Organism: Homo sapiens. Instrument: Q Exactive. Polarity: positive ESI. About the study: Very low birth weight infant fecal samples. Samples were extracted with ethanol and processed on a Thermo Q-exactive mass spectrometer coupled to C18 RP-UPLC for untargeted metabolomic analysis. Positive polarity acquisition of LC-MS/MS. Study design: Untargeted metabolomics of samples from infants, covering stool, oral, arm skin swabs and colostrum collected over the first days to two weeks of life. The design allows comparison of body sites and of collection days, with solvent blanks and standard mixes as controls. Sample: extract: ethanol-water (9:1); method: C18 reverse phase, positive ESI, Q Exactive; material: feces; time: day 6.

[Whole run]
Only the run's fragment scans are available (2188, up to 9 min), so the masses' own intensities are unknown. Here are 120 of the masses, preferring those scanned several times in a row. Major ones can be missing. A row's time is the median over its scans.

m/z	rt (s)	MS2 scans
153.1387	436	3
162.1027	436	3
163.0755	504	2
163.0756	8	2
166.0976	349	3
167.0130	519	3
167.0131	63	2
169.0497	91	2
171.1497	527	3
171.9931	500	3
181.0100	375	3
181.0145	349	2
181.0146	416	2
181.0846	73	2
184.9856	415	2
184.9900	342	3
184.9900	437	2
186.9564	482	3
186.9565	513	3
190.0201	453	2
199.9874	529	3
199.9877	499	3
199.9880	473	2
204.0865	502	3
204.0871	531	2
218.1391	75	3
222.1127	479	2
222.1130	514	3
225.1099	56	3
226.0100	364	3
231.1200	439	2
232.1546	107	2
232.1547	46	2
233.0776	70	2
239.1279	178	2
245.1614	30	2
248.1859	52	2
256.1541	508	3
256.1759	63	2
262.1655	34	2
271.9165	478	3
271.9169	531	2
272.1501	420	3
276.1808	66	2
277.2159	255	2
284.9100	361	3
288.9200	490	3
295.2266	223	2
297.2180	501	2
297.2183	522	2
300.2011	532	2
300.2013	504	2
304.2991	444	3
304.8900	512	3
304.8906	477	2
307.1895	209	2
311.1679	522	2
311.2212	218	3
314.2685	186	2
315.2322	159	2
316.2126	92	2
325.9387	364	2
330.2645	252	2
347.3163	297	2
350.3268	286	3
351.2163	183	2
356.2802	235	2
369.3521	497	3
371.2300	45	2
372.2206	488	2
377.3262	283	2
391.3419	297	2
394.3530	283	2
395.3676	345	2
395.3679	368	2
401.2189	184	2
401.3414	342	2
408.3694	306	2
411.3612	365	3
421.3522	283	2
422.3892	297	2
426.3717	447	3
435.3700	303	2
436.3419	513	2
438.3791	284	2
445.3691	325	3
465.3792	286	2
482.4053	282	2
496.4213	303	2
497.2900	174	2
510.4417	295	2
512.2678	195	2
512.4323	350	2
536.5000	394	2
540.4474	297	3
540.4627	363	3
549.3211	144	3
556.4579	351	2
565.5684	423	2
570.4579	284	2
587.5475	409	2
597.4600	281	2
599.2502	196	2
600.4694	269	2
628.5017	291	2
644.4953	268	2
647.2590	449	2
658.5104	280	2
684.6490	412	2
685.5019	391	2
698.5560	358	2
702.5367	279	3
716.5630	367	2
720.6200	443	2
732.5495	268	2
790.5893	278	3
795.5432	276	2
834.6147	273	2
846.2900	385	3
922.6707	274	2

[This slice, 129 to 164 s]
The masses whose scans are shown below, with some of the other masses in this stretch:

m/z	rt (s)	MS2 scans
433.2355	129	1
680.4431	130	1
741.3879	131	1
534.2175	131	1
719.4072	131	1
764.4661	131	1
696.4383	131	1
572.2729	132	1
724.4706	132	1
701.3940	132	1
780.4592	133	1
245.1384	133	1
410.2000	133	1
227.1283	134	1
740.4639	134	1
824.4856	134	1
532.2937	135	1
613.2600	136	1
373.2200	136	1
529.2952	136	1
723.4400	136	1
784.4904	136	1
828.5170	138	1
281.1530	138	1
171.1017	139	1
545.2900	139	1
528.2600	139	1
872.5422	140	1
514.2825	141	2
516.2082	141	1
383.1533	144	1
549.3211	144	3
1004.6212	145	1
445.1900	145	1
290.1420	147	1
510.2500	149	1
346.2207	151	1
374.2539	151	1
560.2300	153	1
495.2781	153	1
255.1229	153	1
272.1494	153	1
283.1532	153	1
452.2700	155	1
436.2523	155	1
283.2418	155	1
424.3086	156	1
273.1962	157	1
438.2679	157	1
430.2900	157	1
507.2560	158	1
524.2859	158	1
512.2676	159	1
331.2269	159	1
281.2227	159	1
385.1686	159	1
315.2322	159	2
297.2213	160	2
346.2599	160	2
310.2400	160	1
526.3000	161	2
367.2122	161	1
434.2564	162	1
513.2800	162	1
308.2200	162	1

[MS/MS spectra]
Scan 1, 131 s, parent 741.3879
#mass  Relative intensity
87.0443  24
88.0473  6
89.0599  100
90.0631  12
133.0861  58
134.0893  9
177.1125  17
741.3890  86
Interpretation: C32H62NaO17+; most likely C32H62O17 as [M+Na]+. No structure assigned. Another ion of the same compound would help confirm this.
Annotated peaks: 87.0443 = C4H7O2+; 89.0599 = C4H9O2+; 133.0861 = C6H13O3+; 177.1125 = C8H17O4+; 741.3890 = precursor

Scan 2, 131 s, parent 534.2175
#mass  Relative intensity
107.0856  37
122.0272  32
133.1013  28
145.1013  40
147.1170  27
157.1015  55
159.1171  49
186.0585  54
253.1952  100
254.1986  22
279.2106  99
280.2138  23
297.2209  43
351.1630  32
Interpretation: C23H36NO13+; most likely C23H32O13 as [M+NH4]+. No structure assigned. This scan alone may not settle the call.
Annotated peaks: 107.0856 = C8H11+; 133.1013 = C10H13+; 145.1013 = C11H13+; 147.1170 = C11H15+; 157.1015 = C12H13+; 159.1171 = C12H15+; 253.1952 = C19H25+; 279.2106 = C21H27+; 297.2209 = C21H29O+; 351.1630 = C15H27O9+

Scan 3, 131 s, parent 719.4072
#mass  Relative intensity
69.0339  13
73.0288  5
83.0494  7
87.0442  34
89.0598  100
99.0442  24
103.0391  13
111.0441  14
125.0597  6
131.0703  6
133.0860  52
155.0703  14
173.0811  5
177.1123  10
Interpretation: Elutes with scan 1, and together they fit one molecule, C32H62O17, as [M+Na]+ there and [M+H]+ here. That would make the ion C32H63O17+.
Annotated peaks: 69.0339 = C4H5O+; 73.0288 = C3H5O2+; 83.0494 = C5H7O+; 87.0442 = C4H7O2+; 89.0598 = C4H9O2+; 99.0442 = C5H7O2+; 103.0391 = C4H7O3+; 111.0441 = C6H7O2+; 125.0597 = C7H9O2+; 131.0703 = C6H11O3+; 133.0860 = C6H13O3+; 155.0703 = C8H11O3+; 173.0811 = C8H13O4+; 177.1123 = C8H17O4+

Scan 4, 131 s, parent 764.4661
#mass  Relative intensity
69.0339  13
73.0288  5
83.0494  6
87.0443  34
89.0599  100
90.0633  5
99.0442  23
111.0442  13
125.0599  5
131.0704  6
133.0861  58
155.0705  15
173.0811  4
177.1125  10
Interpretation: Best ion formula, uncertain: C34H70NO17+. Another ion of the same compound would help confirm this.
Annotated peaks: 69.0339 = C4H5O+; 73.0288 = C3H5O2+; 83.0494 = C5H7O+; 87.0443 = C4H7O2+; 89.0599 = C4H9O2+; 99.0442 = C5H7O2+; 111.0442 = C6H7O2+; 125.0599 = C7H9O2+; 131.0704 = C6H11O3+; 133.0861 = C6H13O3+; 155.0705 = C8H11O3+; 173.0811 = C8H13O4+; 177.1125 = C8H17O4+

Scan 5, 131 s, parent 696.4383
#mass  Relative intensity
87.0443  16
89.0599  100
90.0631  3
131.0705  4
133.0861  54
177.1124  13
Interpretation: [M+NH4]+ of C30H62O16, probably HO-PEG15-OH, OCCOCCOCCOCCOCCOCCOCCOCCOCCOCCOCCOCCOCCOCCOCCO. Likely class: Organooxygen compounds.
Possible structures for C30H62O16 [M+NH4]+ (probability): HO-PEG15-OH, OCCOCCOCCOCCOCCOCCOCCOCCOCCOCCOCCOCCOCCOCCOCCO (89%); not listed (11%)
Annotated peaks: 87.0443 = C4H7O2+; 89.0599 = C4H9O2+; 131.0705 = C6H11O3+; 133.0861 = C6H13O3+; 177.1124 = C8H17O4+

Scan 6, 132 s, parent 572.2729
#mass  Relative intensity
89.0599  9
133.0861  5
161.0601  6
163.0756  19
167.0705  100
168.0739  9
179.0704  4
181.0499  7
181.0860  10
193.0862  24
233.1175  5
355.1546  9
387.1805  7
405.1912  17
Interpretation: [M+NH4]+ of C27H38O12; a weak lead is Ssioriside, COc1cc(CC(CO)C(COC2OCC(O)C(O)C2O)Cc2cc(OC)c(O)c(OC)c2)cc(OC)c1O or something close to it. Likely class: Lignan glycosides.
Annotated peaks: 89.0599 = C4H9O2+; 133.0861 = C6H13O3+; 161.0601 = C10H9O2+; 163.0756 = C10H11O2+; 167.0705 = C9H11O3+; 179.0704 = C10H11O3+; 181.0499 = C9H9O4+; 181.0860 = C10H13O3+; 193.0862 = C11H13O3+; 233.1175 = C14H17O3+; 405.1912 = C22H29O7+

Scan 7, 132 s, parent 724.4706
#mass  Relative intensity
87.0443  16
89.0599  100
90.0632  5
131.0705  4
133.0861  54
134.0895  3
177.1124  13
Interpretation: Best ion formula, uncertain: C32H70NO16+.
Possible structures for C32H66O16 [M+NH4]+ (probability): OCCOCCOCCOCCOCCOCCOCCOCCCCOCCOCCOCCOCCOCCOCCOCCO (in silico) (11%); CCOCCOCCOCCOCCOCCOCCOCCOCCOCCOCCOCCOCCOCCOCCOCCO (4%); not listed (85%)
Annotated peaks: 87.0443 = C4H7O2+; 89.0599 = C4H9O2+; 133.0861 = C6H13O3+; 177.1124 = C8H17O4+

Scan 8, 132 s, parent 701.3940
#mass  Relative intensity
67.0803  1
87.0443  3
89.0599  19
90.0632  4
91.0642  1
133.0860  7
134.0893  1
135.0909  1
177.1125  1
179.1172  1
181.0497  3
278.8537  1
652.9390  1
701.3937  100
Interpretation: Elutes with scan 5, and the two masses fit one molecule, C30H62O16, as [M+NH4]+ there and [M+Na]+ here. [M+Na]+ of C30H62O16, probably HO-PEG15-OH, OCCOCCOCCOCCOCCOCCOCCOCCOCCOCCOCCOCCOCCOCCOCCO. Another ion of the same compound would help confirm this.
Annotated peaks: 87.0443 = C4H7O2+; 89.0599 = C4H9O2+; 133.0860 = C6H13O3+; 177.1125 = C8H17O4+; 181.0497 = C9H9O4+; 701.3937 = precursor

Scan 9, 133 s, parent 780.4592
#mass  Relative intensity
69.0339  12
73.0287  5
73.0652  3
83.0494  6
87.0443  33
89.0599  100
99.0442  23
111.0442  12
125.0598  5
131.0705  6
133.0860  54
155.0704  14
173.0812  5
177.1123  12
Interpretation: Low-mass fragments fit 89.0599 C4H9O2+, 87.0443 C4H7O2+. Formula: undetermined. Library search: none.

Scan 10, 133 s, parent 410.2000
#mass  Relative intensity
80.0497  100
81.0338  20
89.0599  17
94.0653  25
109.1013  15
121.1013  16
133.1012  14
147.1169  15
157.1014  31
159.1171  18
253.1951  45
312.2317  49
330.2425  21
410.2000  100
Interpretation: Mass differences fit SO3 to 330.2425. Low-mass fragments fit 159.1171 C12H15+, 157.1014 C12H13+, 147.1169 C11H15+, 133.1012 C10H13+, 121.1013 C9H13+, 109.1013 C8H13+, 94.0653 C6H8N+, 89.0599 C4H9O2+, 80.0497 C5H6N+. Tentative formulas, best first: C21H32NO5S+, score 0.49. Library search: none.

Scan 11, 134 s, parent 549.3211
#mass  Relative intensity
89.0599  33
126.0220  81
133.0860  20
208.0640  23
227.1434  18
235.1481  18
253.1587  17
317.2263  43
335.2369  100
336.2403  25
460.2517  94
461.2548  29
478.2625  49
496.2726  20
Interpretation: Best ion formula, uncertain: C26H49N2O8S+. Another ion of the same compound would help confirm this.
Annotated peaks: 89.0599 = C4H9O2+; 126.0220 = C2H8NO3S+; 133.0860 = C6H13O3+; 208.0640 = C7H14NO4S+; 227.1434 = C16H19O+; 317.2263 = C16H33N2O2S+; 460.2517 = C26H38NO4S+; 478.2625 = C26H40NO5S+; 496.2726 = C26H42NO6S+ loss of 2 H2O + NH3

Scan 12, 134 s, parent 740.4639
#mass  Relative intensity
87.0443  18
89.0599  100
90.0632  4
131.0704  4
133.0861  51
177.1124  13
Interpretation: [M+NH4]+ of C32H66O17, probably HO-PEG16-OH, OCCOCCOCCOCCOCCOCCOCCOCCOCCOCCOCCOCCOCCOCCOCCOCCO. Likely class: Organooxygen compounds.
Possible structures for C32H66O17 [M+NH4]+ (probability): HO-PEG16-OH, OCCOCCOCCOCCOCCOCCOCCOCCOCCOCCOCCOCCOCCOCCOCCOCCO (84%); not listed (16%)
Annotated peaks: 87.0443 = C4H7O2+; 89.0599 = C4H9O2+; 131.0704 = C6H11O3+; 133.0861 = C6H13O3+; 177.1124 = C8H17O4+

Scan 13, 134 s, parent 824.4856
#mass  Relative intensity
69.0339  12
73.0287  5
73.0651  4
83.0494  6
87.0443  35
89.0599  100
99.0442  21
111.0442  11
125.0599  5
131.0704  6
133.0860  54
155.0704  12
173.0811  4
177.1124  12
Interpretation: Best ion formula, uncertain: C36H74NO19+.
Possible structures for C36H70O19 [M+NH4]+ (probability): OCCOCCOCCOCCOCCOCCOCCOCCOC1COC2C(OCCOCCOCCOCCOCCOCCOCCO)COC12 (in silico) (9%); OCCOCCOCCOCCOCCOCCOCCOCCOCCOC1COC2C(OCCOCCOCCOCCOCCOCCO)COC12 (in silico) (3%); not listed (88%)
Annotated peaks: 69.0339 = C4H5O+; 73.0287 = C3H5O2+; 83.0494 = C5H7O+; 87.0443 = C4H7O2+; 89.0599 = C4H9O2+; 99.0442 = C5H7O2+; 111.0442 = C6H7O2+; 125.0599 = C7H9O2+; 131.0704 = C6H11O3+; 133.0860 = C6H13O3+; 155.0704 = C8H11O3+; 177.1124 = C8H17O4+

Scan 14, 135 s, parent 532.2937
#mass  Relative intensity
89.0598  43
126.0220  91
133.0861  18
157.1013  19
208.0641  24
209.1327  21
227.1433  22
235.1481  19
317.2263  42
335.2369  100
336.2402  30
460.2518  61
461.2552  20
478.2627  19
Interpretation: C26H46NO8S+; most likely C26H45NO8S as [M+H]+. No structure assigned. Likely class: Steroids and steroid derivatives.
Annotated peaks: 89.0598 = C4H9O2+; 126.0220 = C2H8NO3S+; 133.0861 = C6H13O3+; 157.1013 = C12H13+; 208.0641 = C7H14NO4S+; 209.1327 = C16H17+; 227.1433 = C16H19O+; 235.1481 = C18H19+; 317.2263 = C24H29+; 335.2369 = C24H31O+; 460.2518 = C26H38NO4S+; 478.2627 = C26H40NO5S+ loss of 3 H2O

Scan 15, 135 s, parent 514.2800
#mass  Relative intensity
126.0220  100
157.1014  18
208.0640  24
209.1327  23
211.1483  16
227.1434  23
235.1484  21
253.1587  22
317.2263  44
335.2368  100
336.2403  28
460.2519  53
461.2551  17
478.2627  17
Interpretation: [M+H]+ of C26H43NO7S; best candidate, uncertain: 7-oxo-taurodeoxycholate, CC(CCC(=O)NCCS(=O)(=O)O)C1CCC2C3C(=O)CC4CC(O)CCC4(C)C3CC(O)C12C. Likely class: Steroids and steroid derivatives.
Possible structures for C26H43NO7S [M+H]+ (probability): 7-oxo-taurodeoxycholate, CC(CCC(=O)NCCS(=O)(=O)O)C1CCC2C3C(=O)CC4CC(O)CCC4(C)C3CC(O)C12C (53%); not listed (47%)
Annotated peaks: 126.0220 = C2H8NO3S+; 157.1014 = C12H13+; 208.0640 = C7H14NO4S+; 209.1327 = C16H17+; 211.1483 = C16H19+; 227.1434 = C16H19O+; 235.1484 = C18H19+; 253.1587 = C18H21O+; 317.2263 = C24H29+; 335.2368 = C24H31O+; 460.2519 = C26H38NO4S+ loss of 3 H2O; 478.2627 = C26H40NO5S+ loss of 2 H2O

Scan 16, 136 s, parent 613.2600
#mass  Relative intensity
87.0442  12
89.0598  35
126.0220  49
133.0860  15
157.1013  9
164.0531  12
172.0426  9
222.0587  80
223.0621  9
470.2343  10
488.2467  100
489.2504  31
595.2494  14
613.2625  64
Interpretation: Mass differences fit H2O to 595.2494. Low-mass fragments fit 157.1013 C12H13+, 89.0598 C4H9O2+, 87.0442 C4H7O2+. Formula: undetermined. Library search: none.

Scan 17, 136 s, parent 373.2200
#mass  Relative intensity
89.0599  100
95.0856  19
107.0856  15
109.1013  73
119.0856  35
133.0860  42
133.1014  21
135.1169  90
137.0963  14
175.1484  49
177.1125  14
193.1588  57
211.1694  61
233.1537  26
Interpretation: C19H33O7+; most likely C19H32O7 as [M+H]+. No structure assigned. This scan alone may not settle the call.
Annotated peaks: 89.0599 = C4H9O2+; 95.0856 = C7H11+; 107.0856 = C8H11+; 109.1013 = C8H13+; 119.0856 = C9H11+; 133.0860 = C6H13O3+; 133.1014 = C10H13+; 135.1169 = C10H15+; 137.0963 = C9H13O+; 175.1484 = C13H19+; 177.1125 = C8H17O4+; 193.1588 = C13H21O+; 211.1694 = C13H23O2+

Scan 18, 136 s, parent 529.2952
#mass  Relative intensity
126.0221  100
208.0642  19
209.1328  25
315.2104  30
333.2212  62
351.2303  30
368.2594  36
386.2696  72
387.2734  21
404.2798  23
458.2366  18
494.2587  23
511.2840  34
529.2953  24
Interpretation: C26H45N2O7S+; most likely C26H44N2O7S as [M+H]+. No structure assigned. Likely class: Steroids and steroid derivatives.
Annotated peaks: 126.0221 = C2H8NO3S+; 208.0642 = C7H14NO4S+; 368.2594 = C24H34NO2+; 386.2696 = C24H36NO3+; 404.2798 = C24H38NO4+; 458.2366 = C26H36NO4S+; 494.2587 = C26H40NO6S+ loss of H2O + NH3; 511.2840 = C26H43N2O6S+ loss of H2O; 529.2953 = precursor

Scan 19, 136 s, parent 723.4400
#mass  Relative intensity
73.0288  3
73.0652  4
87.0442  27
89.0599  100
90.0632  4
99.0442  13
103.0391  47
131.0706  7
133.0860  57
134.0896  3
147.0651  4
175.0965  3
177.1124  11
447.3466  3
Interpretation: Comes out with scan 12, and together they fit one molecule, C32H66O17, as [M+NH4]+ there and [M+H]+ here. HO-PEG16-OH, OCCOCCOCCOCCOCCOCCOCCOCCOCCOCCOCCOCCOCCOCCOCCOCCO; C32H66O17, [M+H]+. No standard was run. Likely class: Organooxygen compounds.
Possible structures for C32H66O17 [M+H]+ (probability): HO-PEG16-OH, OCCOCCOCCOCCOCCOCCOCCOCCOCCOCCOCCOCCOCCOCCOCCOCCO (91%); not listed (9%)
Annotated peaks: 87.0442 = C4H7O2+; 89.0599 = C4H9O2+; 99.0442 = C5H7O2+; 103.0391 = C4H7O3+; 131.0706 = C6H11O3+; 133.0860 = C6H13O3+; 177.1124 = C8H17O4+

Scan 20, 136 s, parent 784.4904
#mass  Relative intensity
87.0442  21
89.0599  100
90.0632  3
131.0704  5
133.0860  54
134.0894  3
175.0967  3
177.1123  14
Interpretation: [M+NH4]+ of C34H70O18, probably HO-PEG17-OH, OCCOCCOCCOCCOCCOCCOCCOCCOCCOCCOCCOCCOCCOCCOCCOCCOCCO. Likely class: Organooxygen compounds.
Possible structures for C34H70O18 [M+NH4]+ (probability): HO-PEG17-OH, OCCOCCOCCOCCOCCOCCOCCOCCOCCOCCOCCOCCOCCOCCOCCOCCOCCO (87%); not listed (13%)
Annotated peaks: 87.0442 = C4H7O2+; 89.0599 = C4H9O2+; 131.0704 = C6H11O3+; 133.0860 = C6H13O3+; 177.1123 = C8H17O4+

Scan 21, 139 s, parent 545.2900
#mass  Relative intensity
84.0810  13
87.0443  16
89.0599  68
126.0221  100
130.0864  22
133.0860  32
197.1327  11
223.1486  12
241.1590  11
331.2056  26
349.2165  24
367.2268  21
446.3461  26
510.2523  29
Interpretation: C26H45N2O8S+; most likely C26H41NO8S as [M+NH4]+. No structure assigned.
Possible structures for C26H41NO8S [M+NH4]+ (probability): CC(CCC(=O)NCCS(=O)(=O)O)C1CCC2C3C(=O)CC4CC(O)CC(=O)C4(C)C3CC(O)C12C (in silico) (7%); CC(CCC(=O)NCCS(=O)(=O)O)C1CCC2C3C(=O)CC4CC(=O)C(O)CC4(C)C3CC(O)C12C (in silico) (4%); not listed (89%)
Annotated peaks: 84.0810 = C5H10N+; 87.0443 = C4H7O2+; 89.0599 = C4H9O2+; 126.0221 = C2H8NO3S+; 130.0864 = C6H12NO2+; 133.0860 = C6H13O3+; 197.1327 = C15H17+; 241.1590 = C17H21O+; 510.2523 = C26H40NO7S+ loss of H2O + NH3

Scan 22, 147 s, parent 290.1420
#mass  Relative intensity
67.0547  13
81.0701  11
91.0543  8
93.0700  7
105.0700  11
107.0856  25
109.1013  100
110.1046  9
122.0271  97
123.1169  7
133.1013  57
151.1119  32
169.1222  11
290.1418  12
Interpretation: C13H24NO4S+; most likely C13H23NO4S as [M+H]+. No structure assigned. Likely class: Carboxylic acids and derivatives.
Annotated peaks: 67.0547 = C5H7+; 81.0701 = C6H9+; 91.0543 = C7H7+; 93.0700 = C7H9+; 105.0700 = C8H9+; 107.0856 = C8H11+; 109.1013 = C8H13+; 122.0271 = C3H8NO2S+; 123.1169 = C9H15+; 133.1013 = C10H13+; 151.1119 = C10H15O+; 169.1222 = C10H17O2+; 290.1418 = precursor

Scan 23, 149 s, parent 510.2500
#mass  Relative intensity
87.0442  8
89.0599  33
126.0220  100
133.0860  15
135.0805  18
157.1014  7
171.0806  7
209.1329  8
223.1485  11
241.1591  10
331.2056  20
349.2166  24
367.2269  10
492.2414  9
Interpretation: C26H40NO7S+ fits the precursor's mass; [M+H]+ of C26H39NO7S. Structure not assigned.
Annotated peaks: 87.0442 = C4H7O2+; 126.0220 = C2H8NO3S+; 135.0805 = C9H11O+; 157.1014 = C12H13+; 171.0806 = C12H11O+; 209.1329 = C16H17+; 223.1485 = C17H19+; 241.1591 = C17H21O+; 331.2056 = C24H27O+; 349.2166 = C24H29O2+; 367.2269 = C24H31O3+; 492.2414 = C26H38NO6S+ loss of H2O

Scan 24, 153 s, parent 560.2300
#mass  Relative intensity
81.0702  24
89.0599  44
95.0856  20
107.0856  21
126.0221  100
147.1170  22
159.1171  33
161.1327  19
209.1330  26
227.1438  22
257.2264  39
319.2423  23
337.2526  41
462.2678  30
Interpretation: Best ion formula, uncertain: C26H42NO8S2+.
Annotated peaks: 81.0702 = C6H9+; 89.0599 = C4H9O2+; 95.0856 = C7H11+; 107.0856 = C8H11+; 126.0221 = C2H8NO3S+; 147.1170 = C11H15+; 159.1171 = C12H15+; 161.1327 = C12H17+; 209.1330 = C16H17+; 227.1438 = C16H19O+; 257.2264 = C19H29+; 319.2423 = C24H31+; 337.2526 = C24H33O+; 462.2678 = C26H40NO4S+ loss of H2O4S

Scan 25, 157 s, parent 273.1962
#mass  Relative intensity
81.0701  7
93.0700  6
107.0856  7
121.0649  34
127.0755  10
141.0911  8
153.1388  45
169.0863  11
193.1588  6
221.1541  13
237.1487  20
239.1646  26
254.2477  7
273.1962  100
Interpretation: Low-mass fragments fit 153.1388 C9H17N2+, 107.0856 C8H11+, 93.0700 C7H9+, 81.0701 C6H9+. Formula: undetermined. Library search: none.

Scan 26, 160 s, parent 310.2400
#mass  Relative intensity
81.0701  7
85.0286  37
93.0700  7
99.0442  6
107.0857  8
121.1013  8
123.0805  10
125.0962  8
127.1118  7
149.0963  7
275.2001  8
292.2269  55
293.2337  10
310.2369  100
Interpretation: Tentative formulas, best first: C18H32NO3+, score 0.85. The first would be C18H31NO3 as [M+H]+. Under C18H32NO3+: assigned ions: 292.2269 C18H30NO2+, 275.2001 C18H27O2+, 149.0963 C10H13O+, 127.1118 C8H15O+, 125.0962 C8H13O+, 123.0805 C8H11O+, 121.1013 C9H13+, 107.0857 C8H11+, 99.0442 C5H7O2+, 93.0700 C7H9+, 85.0286 C4H5O2+, 81.0701 C6H9+. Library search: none.

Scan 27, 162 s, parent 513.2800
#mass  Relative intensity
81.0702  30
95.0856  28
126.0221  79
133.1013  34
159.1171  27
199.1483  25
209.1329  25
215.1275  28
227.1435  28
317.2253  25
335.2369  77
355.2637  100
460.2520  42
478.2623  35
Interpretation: Low-mass fragments fit 159.1171 C12H15+, 133.1013 C10H13+, 95.0856 C7H11+, 81.0702 C6H9+. Tentative formulas, best first: C25H41N2O9+, score 0.10. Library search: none.

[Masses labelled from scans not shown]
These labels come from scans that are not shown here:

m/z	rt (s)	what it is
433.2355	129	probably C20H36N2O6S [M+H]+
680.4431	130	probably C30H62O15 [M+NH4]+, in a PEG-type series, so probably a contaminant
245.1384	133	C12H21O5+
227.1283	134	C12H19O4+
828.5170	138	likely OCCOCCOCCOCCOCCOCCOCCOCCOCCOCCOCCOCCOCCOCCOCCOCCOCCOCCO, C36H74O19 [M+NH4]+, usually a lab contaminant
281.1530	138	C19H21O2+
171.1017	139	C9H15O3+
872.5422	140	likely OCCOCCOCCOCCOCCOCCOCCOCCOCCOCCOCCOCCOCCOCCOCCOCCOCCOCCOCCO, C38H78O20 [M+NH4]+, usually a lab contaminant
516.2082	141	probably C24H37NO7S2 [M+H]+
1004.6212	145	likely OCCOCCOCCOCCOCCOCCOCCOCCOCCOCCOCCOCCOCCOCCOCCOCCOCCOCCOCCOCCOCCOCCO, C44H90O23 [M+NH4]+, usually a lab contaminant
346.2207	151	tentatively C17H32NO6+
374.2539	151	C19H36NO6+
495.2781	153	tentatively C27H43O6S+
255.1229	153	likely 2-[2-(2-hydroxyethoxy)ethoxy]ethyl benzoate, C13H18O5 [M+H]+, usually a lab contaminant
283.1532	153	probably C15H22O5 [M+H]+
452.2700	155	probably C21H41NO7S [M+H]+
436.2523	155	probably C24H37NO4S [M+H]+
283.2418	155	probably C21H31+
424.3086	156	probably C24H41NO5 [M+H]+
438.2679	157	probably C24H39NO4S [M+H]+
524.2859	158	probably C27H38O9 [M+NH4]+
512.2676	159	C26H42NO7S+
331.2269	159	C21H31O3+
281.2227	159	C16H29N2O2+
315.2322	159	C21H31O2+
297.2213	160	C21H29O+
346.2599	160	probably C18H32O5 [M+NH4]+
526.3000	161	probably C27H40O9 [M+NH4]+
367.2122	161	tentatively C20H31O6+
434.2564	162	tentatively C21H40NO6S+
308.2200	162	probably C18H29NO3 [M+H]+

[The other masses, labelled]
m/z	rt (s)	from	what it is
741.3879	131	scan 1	probably C32H62O17 [M+Na]+, in a PEG-type series, so probably a contaminant
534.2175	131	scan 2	probably C23H32O13 [M+NH4]+
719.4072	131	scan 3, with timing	probably [M+H]+ of the molecule that gives 741.3879 (C32H62O17), in a PEG-type series, so probably a contaminant
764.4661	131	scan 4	tentatively C34H70NO17+, in a PEG-type series, so probably a contaminant
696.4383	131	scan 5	likely HO-PEG15-OH, C30H62O16 [M+NH4]+, usually a lab contaminant
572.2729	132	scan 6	tentatively Ssioriside or an isomer, C27H38O12 [M+NH4]+
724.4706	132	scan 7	tentatively C32H70NO16+, in a PEG-type series, so probably a contaminant
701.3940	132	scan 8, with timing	probably [M+Na]+ of the molecule that gives 696.4383 (likely HO-PEG15-OH), usually a lab contaminant
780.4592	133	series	probably an ethoxylated polymer, one of a series 44.026 Da apart in neutral mass
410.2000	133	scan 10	not assigned
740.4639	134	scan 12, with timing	probably [M+NH4]+ of the molecule that gives 723.4400 (HO-PEG16-OH), usually a lab contaminant
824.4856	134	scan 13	tentatively C36H74NO19+, in a PEG-type series, so probably a contaminant
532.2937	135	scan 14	probably C26H45NO8S [M+H]+
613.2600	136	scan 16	not assigned
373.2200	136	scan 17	probably C19H32O7 [M+H]+
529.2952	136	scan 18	probably C26H44N2O7S [M+H]+
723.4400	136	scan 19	HO-PEG16-OH, C32H66O17 [M+H]+, usually a lab contaminant
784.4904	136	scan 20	likely HO-PEG17-OH, C34H70O18 [M+NH4]+, usually a lab contaminant
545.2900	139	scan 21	probably C26H41NO8S [M+NH4]+
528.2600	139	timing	probably [M+H]+ of the molecule that gives 545.2900 (C26H41NO8S)
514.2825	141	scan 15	tentatively 7-oxo-taurodeoxycholate, C26H43NO7S [M+H]+
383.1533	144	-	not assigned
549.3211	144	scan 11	tentatively C26H49N2O8S+
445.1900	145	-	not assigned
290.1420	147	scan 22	probably C13H23NO4S [M+H]+
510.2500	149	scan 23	probably C26H39NO7S [M+H]+
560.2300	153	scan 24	tentatively C26H42NO8S2+
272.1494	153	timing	probably [M+NH4]+ of the molecule that gives 255.1229 (likely 2-[2-(2-hydroxyethoxy)ethoxy]ethyl benzoate), usually a lab contaminant
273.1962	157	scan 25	not assigned
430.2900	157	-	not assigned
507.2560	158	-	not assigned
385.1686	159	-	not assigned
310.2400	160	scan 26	not assigned
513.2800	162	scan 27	not assigned

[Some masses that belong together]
- At 131 s, 2 masses probably come from one molecule, C32H62O17, in a PEG-type series, so probably a contaminant: 741.3879 [M+Na]+ and 719.4072 [M+H]+.
- At 131 s, 2 masses probably come from one molecule, likely HO-PEG15-OH (C30H62O16), usually a lab contaminant: 696.4383 [M+NH4]+ and 701.3940 [M+Na]+.
- At 136 s, 2 masses probably come from one molecule, HO-PEG16-OH (C32H66O17), usually a lab contaminant: 723.4400 [M+H]+ and 740.4639 [M+NH4]+.
- At 139 s, 2 masses probably come from one molecule, C26H41NO8S: 545.2900 [M+NH4]+ and 528.2600 [M+H]+.
- At 153 s, 2 masses probably come from one molecule, likely 2-[2-(2-hydroxyethoxy)ethoxy]ethyl benzoate (C13H18O5), usually a lab contaminant: 255.1229 [M+H]+ and 272.1494 [M+NH4]+.